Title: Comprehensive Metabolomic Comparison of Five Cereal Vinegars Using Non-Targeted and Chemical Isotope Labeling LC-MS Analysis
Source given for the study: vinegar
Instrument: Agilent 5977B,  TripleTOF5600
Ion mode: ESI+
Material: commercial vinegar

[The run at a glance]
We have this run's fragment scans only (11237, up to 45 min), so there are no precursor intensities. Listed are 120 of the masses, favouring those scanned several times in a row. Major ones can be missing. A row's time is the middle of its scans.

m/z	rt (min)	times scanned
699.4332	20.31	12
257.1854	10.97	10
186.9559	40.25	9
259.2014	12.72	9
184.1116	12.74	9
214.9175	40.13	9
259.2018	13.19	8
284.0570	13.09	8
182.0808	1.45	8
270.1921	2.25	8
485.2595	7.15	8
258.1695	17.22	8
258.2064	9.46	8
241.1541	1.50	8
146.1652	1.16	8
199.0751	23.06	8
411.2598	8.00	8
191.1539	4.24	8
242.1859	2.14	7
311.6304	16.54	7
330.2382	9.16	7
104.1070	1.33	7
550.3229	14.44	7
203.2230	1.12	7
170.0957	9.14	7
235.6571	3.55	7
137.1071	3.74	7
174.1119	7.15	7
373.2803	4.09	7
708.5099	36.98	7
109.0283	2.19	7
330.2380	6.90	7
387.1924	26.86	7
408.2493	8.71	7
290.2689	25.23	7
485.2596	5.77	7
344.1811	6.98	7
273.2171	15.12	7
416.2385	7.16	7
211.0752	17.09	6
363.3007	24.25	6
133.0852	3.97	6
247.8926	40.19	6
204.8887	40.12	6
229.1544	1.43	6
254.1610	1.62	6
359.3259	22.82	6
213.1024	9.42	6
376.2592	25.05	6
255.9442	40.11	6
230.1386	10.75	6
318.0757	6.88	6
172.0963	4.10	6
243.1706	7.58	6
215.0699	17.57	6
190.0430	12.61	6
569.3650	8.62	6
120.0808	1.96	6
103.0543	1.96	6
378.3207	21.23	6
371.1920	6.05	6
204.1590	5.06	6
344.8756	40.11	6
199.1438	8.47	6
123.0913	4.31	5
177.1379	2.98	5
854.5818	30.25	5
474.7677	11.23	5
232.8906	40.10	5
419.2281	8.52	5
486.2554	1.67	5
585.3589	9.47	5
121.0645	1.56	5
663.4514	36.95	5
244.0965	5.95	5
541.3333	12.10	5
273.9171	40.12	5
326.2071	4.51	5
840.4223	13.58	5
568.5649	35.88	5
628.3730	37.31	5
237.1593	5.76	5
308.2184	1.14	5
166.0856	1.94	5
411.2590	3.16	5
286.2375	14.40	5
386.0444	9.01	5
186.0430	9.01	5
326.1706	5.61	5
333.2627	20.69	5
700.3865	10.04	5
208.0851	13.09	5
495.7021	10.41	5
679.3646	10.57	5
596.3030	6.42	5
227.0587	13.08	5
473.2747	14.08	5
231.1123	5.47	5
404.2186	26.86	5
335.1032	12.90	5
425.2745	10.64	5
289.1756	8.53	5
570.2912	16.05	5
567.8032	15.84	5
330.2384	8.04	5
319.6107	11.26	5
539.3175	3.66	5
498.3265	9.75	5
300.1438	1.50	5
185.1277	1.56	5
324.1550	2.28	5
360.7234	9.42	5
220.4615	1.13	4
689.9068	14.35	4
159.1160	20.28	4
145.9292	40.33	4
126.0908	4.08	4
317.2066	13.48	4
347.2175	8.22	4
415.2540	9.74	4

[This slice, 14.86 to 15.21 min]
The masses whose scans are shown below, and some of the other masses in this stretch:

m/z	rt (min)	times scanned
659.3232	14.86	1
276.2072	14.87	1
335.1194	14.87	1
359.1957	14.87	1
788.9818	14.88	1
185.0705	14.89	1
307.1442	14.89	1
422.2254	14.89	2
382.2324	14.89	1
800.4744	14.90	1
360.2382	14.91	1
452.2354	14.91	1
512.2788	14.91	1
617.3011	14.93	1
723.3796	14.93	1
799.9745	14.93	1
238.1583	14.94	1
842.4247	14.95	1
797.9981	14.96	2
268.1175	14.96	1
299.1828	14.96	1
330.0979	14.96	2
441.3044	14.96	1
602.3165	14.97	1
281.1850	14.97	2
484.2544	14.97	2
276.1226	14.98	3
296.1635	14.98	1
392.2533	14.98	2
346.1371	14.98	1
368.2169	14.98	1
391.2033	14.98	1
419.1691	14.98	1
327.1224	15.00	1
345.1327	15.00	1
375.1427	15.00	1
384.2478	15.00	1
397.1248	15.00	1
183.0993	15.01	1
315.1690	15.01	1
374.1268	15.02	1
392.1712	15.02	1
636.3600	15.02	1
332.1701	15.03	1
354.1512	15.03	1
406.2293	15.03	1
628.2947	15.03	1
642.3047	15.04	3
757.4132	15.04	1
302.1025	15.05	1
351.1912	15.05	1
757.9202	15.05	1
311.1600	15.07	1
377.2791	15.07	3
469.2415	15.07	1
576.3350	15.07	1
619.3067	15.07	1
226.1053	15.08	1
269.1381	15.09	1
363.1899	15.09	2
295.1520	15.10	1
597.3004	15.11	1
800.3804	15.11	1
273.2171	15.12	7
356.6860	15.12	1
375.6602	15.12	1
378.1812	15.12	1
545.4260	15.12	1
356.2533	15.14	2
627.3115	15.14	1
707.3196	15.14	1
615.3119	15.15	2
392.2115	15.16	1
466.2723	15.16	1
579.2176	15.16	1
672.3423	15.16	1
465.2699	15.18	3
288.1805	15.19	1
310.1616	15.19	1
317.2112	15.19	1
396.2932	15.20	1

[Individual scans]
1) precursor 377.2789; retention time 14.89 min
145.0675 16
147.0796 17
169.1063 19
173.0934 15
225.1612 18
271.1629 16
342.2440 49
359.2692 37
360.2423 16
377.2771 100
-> Losses from the precursor: H2O to 359.2692, H2O + NH3 to 342.2440.

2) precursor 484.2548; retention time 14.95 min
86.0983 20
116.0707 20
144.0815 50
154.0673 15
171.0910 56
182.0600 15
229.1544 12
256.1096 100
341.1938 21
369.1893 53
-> By mass alone: 144.0815 C10H10N+, 116.0707 C5H10NO2+.

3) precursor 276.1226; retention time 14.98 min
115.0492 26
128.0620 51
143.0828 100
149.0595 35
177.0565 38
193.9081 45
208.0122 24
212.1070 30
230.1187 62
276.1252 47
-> Ion formula probably C15H18NO4+. Some main peaks are unassigned, so the spectrum may be mixed.

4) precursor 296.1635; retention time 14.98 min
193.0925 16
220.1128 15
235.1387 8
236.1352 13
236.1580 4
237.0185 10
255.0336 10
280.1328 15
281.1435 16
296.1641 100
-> Ion formula probably C19H22NO2+.

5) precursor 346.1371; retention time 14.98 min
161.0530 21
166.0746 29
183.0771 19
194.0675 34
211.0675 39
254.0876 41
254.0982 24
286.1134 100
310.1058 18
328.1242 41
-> Losses from the precursor: C6H12O6 to 166.0746.

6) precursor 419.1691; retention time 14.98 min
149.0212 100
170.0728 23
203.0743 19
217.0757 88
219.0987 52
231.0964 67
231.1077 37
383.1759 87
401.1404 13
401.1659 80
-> Ion formula probably C22H27O8+. A better scan would help confirm this. Some main peaks are unassigned, so the spectrum may be mixed.

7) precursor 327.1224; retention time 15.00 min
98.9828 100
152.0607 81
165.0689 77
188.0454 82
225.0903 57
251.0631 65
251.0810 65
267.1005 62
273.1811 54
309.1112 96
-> No annotation.

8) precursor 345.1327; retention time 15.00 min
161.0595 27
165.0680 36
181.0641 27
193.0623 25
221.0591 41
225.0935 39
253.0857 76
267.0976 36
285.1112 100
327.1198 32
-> Ion formula probably C19H21O6+. Another ion of the same compound would help confirm this.

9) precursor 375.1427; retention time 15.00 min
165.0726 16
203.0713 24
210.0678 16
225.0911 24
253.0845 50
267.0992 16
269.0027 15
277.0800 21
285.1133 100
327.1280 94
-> Ion formula probably C20H23O7+.

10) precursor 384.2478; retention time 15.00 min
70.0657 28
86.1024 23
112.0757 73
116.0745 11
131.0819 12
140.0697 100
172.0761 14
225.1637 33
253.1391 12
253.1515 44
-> C19H34N3O5+; most likely C19H33N3O5 as [M+H]+. No structure assigned. Confidence 0.91.
Peak assignments: 225.1637 C17H21+; 172.0761 C11H10NO+; 140.0697 C7H10NO2+; 131.0819 C5H11N2O2+; 112.0757 C6H10NO+; 70.0657 C4H8N+

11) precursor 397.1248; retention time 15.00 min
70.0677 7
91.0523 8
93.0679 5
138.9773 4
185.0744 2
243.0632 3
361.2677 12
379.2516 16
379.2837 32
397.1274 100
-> Ion formula probably C20H22NaO7+. Another ion of the same compound would help confirm this.

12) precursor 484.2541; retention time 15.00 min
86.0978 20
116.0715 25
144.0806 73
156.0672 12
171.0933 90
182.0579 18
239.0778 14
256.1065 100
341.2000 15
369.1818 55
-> By mass alone: 144.0806 C10H10N+, 116.0715 C5H10NO2+.

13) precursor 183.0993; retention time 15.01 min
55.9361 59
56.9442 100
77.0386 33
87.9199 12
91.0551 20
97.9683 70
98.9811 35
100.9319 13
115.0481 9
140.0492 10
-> Unassigned.

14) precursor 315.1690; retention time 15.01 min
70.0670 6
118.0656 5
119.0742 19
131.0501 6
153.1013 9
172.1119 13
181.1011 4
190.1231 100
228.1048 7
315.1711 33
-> C18H23N2O3+; most likely C18H22N2O3 as [M+H]+. No structure assigned. Confidence 0.81.
Peak assignments: 315.1711 C18H23N2O3+ (precursor); 190.1231 C12H16NO+; 172.1119 C12H14N+; 131.0501 C9H7O+; 119.0742 C8H9N+•; 118.0656 C8H8N+

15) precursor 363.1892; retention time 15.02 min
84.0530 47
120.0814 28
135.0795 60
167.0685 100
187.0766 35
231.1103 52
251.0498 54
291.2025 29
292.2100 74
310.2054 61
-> By mass alone: 120.0814 C8H10N+.

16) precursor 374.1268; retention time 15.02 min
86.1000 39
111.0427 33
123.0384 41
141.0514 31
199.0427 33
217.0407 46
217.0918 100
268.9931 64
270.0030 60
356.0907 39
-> No confident match or formula.

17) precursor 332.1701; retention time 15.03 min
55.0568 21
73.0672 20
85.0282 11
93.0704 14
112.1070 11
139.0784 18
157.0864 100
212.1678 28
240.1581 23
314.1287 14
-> Ion formula probably C15H26NO7+. Confidence 0.59.
Peak assignments: 157.0864 C8H13O3+; 93.0704 C7H9+; 85.0282 C4H5O2+

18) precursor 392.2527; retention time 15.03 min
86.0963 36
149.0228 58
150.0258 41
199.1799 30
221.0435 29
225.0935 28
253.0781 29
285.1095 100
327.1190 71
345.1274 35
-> Composition C21H34N3O4+; not identified further. A better scan would help confirm this. Some main peaks are unassigned, so the spectrum may be mixed.

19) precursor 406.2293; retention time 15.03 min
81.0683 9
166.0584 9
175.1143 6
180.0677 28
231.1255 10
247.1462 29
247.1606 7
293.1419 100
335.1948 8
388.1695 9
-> Appears at about the same time as scan 10, and the two masses fit one molecule, C19H33N3O5, as [M+H]+ there and [M+Na]+ here. The ion is then C19H33N3NaO5+.

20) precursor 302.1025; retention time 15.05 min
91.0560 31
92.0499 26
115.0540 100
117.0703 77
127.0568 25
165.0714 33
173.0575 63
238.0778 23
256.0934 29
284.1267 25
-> Ion formula probably C16H16NO5+. A better scan would help confirm this.

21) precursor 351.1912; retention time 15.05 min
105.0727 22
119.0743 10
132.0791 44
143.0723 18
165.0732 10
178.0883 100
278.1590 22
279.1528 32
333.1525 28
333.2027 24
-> Ion formula probably C18H27N2O5+.

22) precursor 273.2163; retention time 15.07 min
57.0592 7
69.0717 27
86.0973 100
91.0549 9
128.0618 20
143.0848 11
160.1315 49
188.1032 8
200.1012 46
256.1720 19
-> Composition C14H29N2O3+; not identified further. A better scan would help confirm this.

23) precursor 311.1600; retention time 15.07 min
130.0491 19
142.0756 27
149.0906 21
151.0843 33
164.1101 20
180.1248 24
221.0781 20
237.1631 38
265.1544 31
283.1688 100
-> Ion formula probably C18H24NaO3+. Another ion of the same compound would help confirm this.

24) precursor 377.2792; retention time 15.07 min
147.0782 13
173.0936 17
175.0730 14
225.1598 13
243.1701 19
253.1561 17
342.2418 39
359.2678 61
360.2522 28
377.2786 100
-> Composition C22H37N2O3+; not identified further. Confidence 0.90.
Peak assignments: 377.2786 C22H37N2O3+ (precursor); 360.2522 C22H34NO3+; 359.2678 C22H35N2O2+; 342.2418 C22H32NO2+; 253.1561 C13H21N2O3+; 243.1701 C12H23N2O3+; 225.1598 C12H21N2O2+

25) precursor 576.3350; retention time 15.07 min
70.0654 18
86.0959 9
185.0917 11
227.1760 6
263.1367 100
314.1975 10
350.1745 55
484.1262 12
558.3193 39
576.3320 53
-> By mass alone: 86.0959 C5H12N+, 70.0654 C4H8N+.

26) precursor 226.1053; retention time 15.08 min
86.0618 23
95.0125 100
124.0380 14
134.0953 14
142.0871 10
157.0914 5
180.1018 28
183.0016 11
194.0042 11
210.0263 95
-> Losses from the precursor: CH2O2 to 180.1018. By mass alone: 142.0871 C7H12NO2+, 95.0125 C5H3O2+.

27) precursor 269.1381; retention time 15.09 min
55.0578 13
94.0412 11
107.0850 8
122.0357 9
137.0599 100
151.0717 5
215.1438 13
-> C14H21O5+; most likely C14H20O5 as [M+H]+. No structure assigned. Confidence 0.97.
Possible structures for C14H20O5 [M+H]+ (probability): COc1cc(CCC(=O)OCCCCO)ccc1O (in silico), p=17%; not listed, p=83%
Peak assignments: 137.0599 C8H9O2+; 107.0850 C8H11+; 94.0412 C6H6O+•

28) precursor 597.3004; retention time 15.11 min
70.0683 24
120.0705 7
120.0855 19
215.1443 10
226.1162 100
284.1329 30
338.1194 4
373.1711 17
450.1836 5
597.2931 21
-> Ion formula probably C30H41N6O7+. Another ion of the same compound would help confirm this. Confidence 0.84.
Peak assignments: 450.1836 C28H24N3O3+; 215.1443 C15H19O+

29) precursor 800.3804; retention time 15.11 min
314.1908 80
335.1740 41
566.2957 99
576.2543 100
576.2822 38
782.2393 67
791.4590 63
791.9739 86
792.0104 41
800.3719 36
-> Unassigned.

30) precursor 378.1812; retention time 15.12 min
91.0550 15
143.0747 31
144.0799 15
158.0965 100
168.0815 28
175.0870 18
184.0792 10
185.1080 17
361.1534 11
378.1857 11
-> C22H24N3O3+; most likely C22H23N3O3 as [M+H]+. No structure assigned. Confidence 0.97.
Possible structures for C22H23N3O3 [M+H]+ (probability): CC1NC(C(=O)NC(Cc2ccccc2)C(=O)O)Cc2c1[nH]c1ccccc21 (in silico), p=18%; not listed, p=82%
Peak assignments: 378.1857 C22H24N3O3+ (precursor); 361.1534 C22H21N2O3+; 185.1080 C12H13N2+; 175.0870 C10H11N2O+; 168.0815 C12H10N+; 158.0965 C11H12N+; 91.0550 C7H7+

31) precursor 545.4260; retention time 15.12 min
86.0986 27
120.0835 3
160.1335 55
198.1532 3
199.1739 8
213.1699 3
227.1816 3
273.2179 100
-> Composition C28H57N4O6+; not identified further. Confidence 0.97. Class: Carboxylic acids and derivatives.
Peak assignments: 273.2179 C14H29N2O3+; 160.1335 C8H18NO2+

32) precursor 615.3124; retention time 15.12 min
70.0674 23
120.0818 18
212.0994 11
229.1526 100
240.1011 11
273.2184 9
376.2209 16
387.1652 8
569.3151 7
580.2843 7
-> C30H43N6O8+; most likely C30H42N6O8 as [M+H]+. No structure assigned. Confidence 0.90.
Possible structures for C30H42N6O8 [M+H]+ (probability): CC(C)CC(NC(=O)C1CCCN1C(=O)C(Cc1ccccc1)NC(=O)C(CCC(N)=O)NC(=O)C1CCC(=O)N1)C(=O)O (in silico), p=6%; CCC(C)C(NC(=O)C1CCCN1C(=O)C(Cc1ccccc1)NC(=O)C(CCC(N)=O)NC(=O)C1CCC(=O)N1)C(=O)O (in silico), p=5%; not listed, p=89%
Peak assignments: 376.2209 C15H30N5O6+; 273.2184 C14H29N2O3+; 120.0818 C8H10N+

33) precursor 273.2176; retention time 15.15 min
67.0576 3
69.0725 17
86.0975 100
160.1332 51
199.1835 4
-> C14H29N2O3+; most likely C14H28N2O3 as [M+H]+. No structure assigned. Confidence 0.99.
Peak assignments: 160.1332 C8H18NO2+; 86.0975 C5H12N+

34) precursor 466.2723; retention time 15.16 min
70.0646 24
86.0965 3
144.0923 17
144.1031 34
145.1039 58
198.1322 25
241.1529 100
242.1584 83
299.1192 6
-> By mass alone: 144.1031 C7H14NO2+, 70.0646 C4H8N+.

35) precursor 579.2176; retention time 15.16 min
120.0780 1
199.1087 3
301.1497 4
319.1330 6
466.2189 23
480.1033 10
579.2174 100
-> Formula candidates: C30H36NaO10+ 0.20.

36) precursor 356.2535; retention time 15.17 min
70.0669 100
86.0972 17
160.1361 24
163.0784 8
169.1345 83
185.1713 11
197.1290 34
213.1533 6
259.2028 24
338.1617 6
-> By mass alone: 169.1345 C9H17N2O+, 86.0972 C5H12N+.

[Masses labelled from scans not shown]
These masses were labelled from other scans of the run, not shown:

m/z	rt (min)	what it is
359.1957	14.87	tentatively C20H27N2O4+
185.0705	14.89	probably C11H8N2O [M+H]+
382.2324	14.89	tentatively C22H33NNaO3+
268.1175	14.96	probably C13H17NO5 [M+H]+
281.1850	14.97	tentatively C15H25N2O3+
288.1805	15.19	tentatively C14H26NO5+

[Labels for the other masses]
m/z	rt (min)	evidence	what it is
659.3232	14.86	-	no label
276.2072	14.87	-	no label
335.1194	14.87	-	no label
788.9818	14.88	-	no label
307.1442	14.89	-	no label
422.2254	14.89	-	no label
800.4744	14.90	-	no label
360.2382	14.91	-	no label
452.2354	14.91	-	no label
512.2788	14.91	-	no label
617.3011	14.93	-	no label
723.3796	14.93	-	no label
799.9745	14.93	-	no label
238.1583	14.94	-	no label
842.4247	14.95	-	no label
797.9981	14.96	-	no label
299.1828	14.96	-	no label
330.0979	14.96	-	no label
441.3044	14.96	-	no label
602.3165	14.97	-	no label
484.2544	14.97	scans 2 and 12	no label
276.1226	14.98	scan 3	tentatively C15H18NO4+ (the spectrum may be mixed)
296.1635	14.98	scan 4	tentatively C19H22NO2+
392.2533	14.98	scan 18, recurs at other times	probably C21H34N3O4+ (the spectrum may be mixed) (perhaps background, or a peak's tail)
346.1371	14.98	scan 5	no label
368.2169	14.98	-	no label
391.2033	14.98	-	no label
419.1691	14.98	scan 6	tentatively C22H27O8+ (the spectrum may be mixed)
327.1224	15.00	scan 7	no label
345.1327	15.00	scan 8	tentatively C19H21O6+
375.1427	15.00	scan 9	tentatively C20H23O7+
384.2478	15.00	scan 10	probably C19H33N3O5 [M+H]+
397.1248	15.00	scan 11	tentatively C20H22NaO7+
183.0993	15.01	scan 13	no label
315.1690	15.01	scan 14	probably C18H22N2O3 [M+H]+
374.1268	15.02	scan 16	no label
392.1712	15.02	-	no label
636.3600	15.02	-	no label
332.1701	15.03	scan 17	tentatively C15H26NO7+
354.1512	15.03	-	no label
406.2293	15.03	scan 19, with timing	probably [M+Na]+ of the molecule that gives 384.2478 (C19H33N3O5)
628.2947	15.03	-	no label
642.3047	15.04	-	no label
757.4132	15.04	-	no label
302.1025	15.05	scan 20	tentatively C16H16NO5+
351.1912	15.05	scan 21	tentatively C18H27N2O5+
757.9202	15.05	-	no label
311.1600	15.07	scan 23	tentatively C18H24NaO3+
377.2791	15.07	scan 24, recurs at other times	C22H37N2O3+ (perhaps background, or a peak's tail)
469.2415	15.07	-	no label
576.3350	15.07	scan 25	no label
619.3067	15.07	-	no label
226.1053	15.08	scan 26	no label
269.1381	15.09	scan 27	probably C14H20O5 [M+H]+
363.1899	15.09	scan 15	no label
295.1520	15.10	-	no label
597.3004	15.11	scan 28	tentatively C30H41N6O7+
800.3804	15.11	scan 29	no label
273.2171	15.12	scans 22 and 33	probably C14H28N2O3 [M+H]+
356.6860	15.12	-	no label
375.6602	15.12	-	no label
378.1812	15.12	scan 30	probably C22H23N3O3 [M+H]+
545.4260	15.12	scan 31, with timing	probably [2M+H]+ of the molecule that gives 273.2171 (C14H28N2O3)
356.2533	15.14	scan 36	no label
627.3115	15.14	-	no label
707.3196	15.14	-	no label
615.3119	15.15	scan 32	probably C30H42N6O8 [M+H]+
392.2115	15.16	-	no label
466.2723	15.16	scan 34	no label
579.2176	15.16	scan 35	no label
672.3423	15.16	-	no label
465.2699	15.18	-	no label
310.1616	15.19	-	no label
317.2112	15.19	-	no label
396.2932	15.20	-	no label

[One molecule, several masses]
- At 15.00 min, 2 masses probably come from one molecule, C19H33N3O5: 384.2478 [M+H]+ and 406.2293 [M+Na]+.
- At 15.12 min, 2 masses probably come from one molecule, C14H28N2O3: 273.2171 [M+H]+ and 545.4260 [2M+H]+.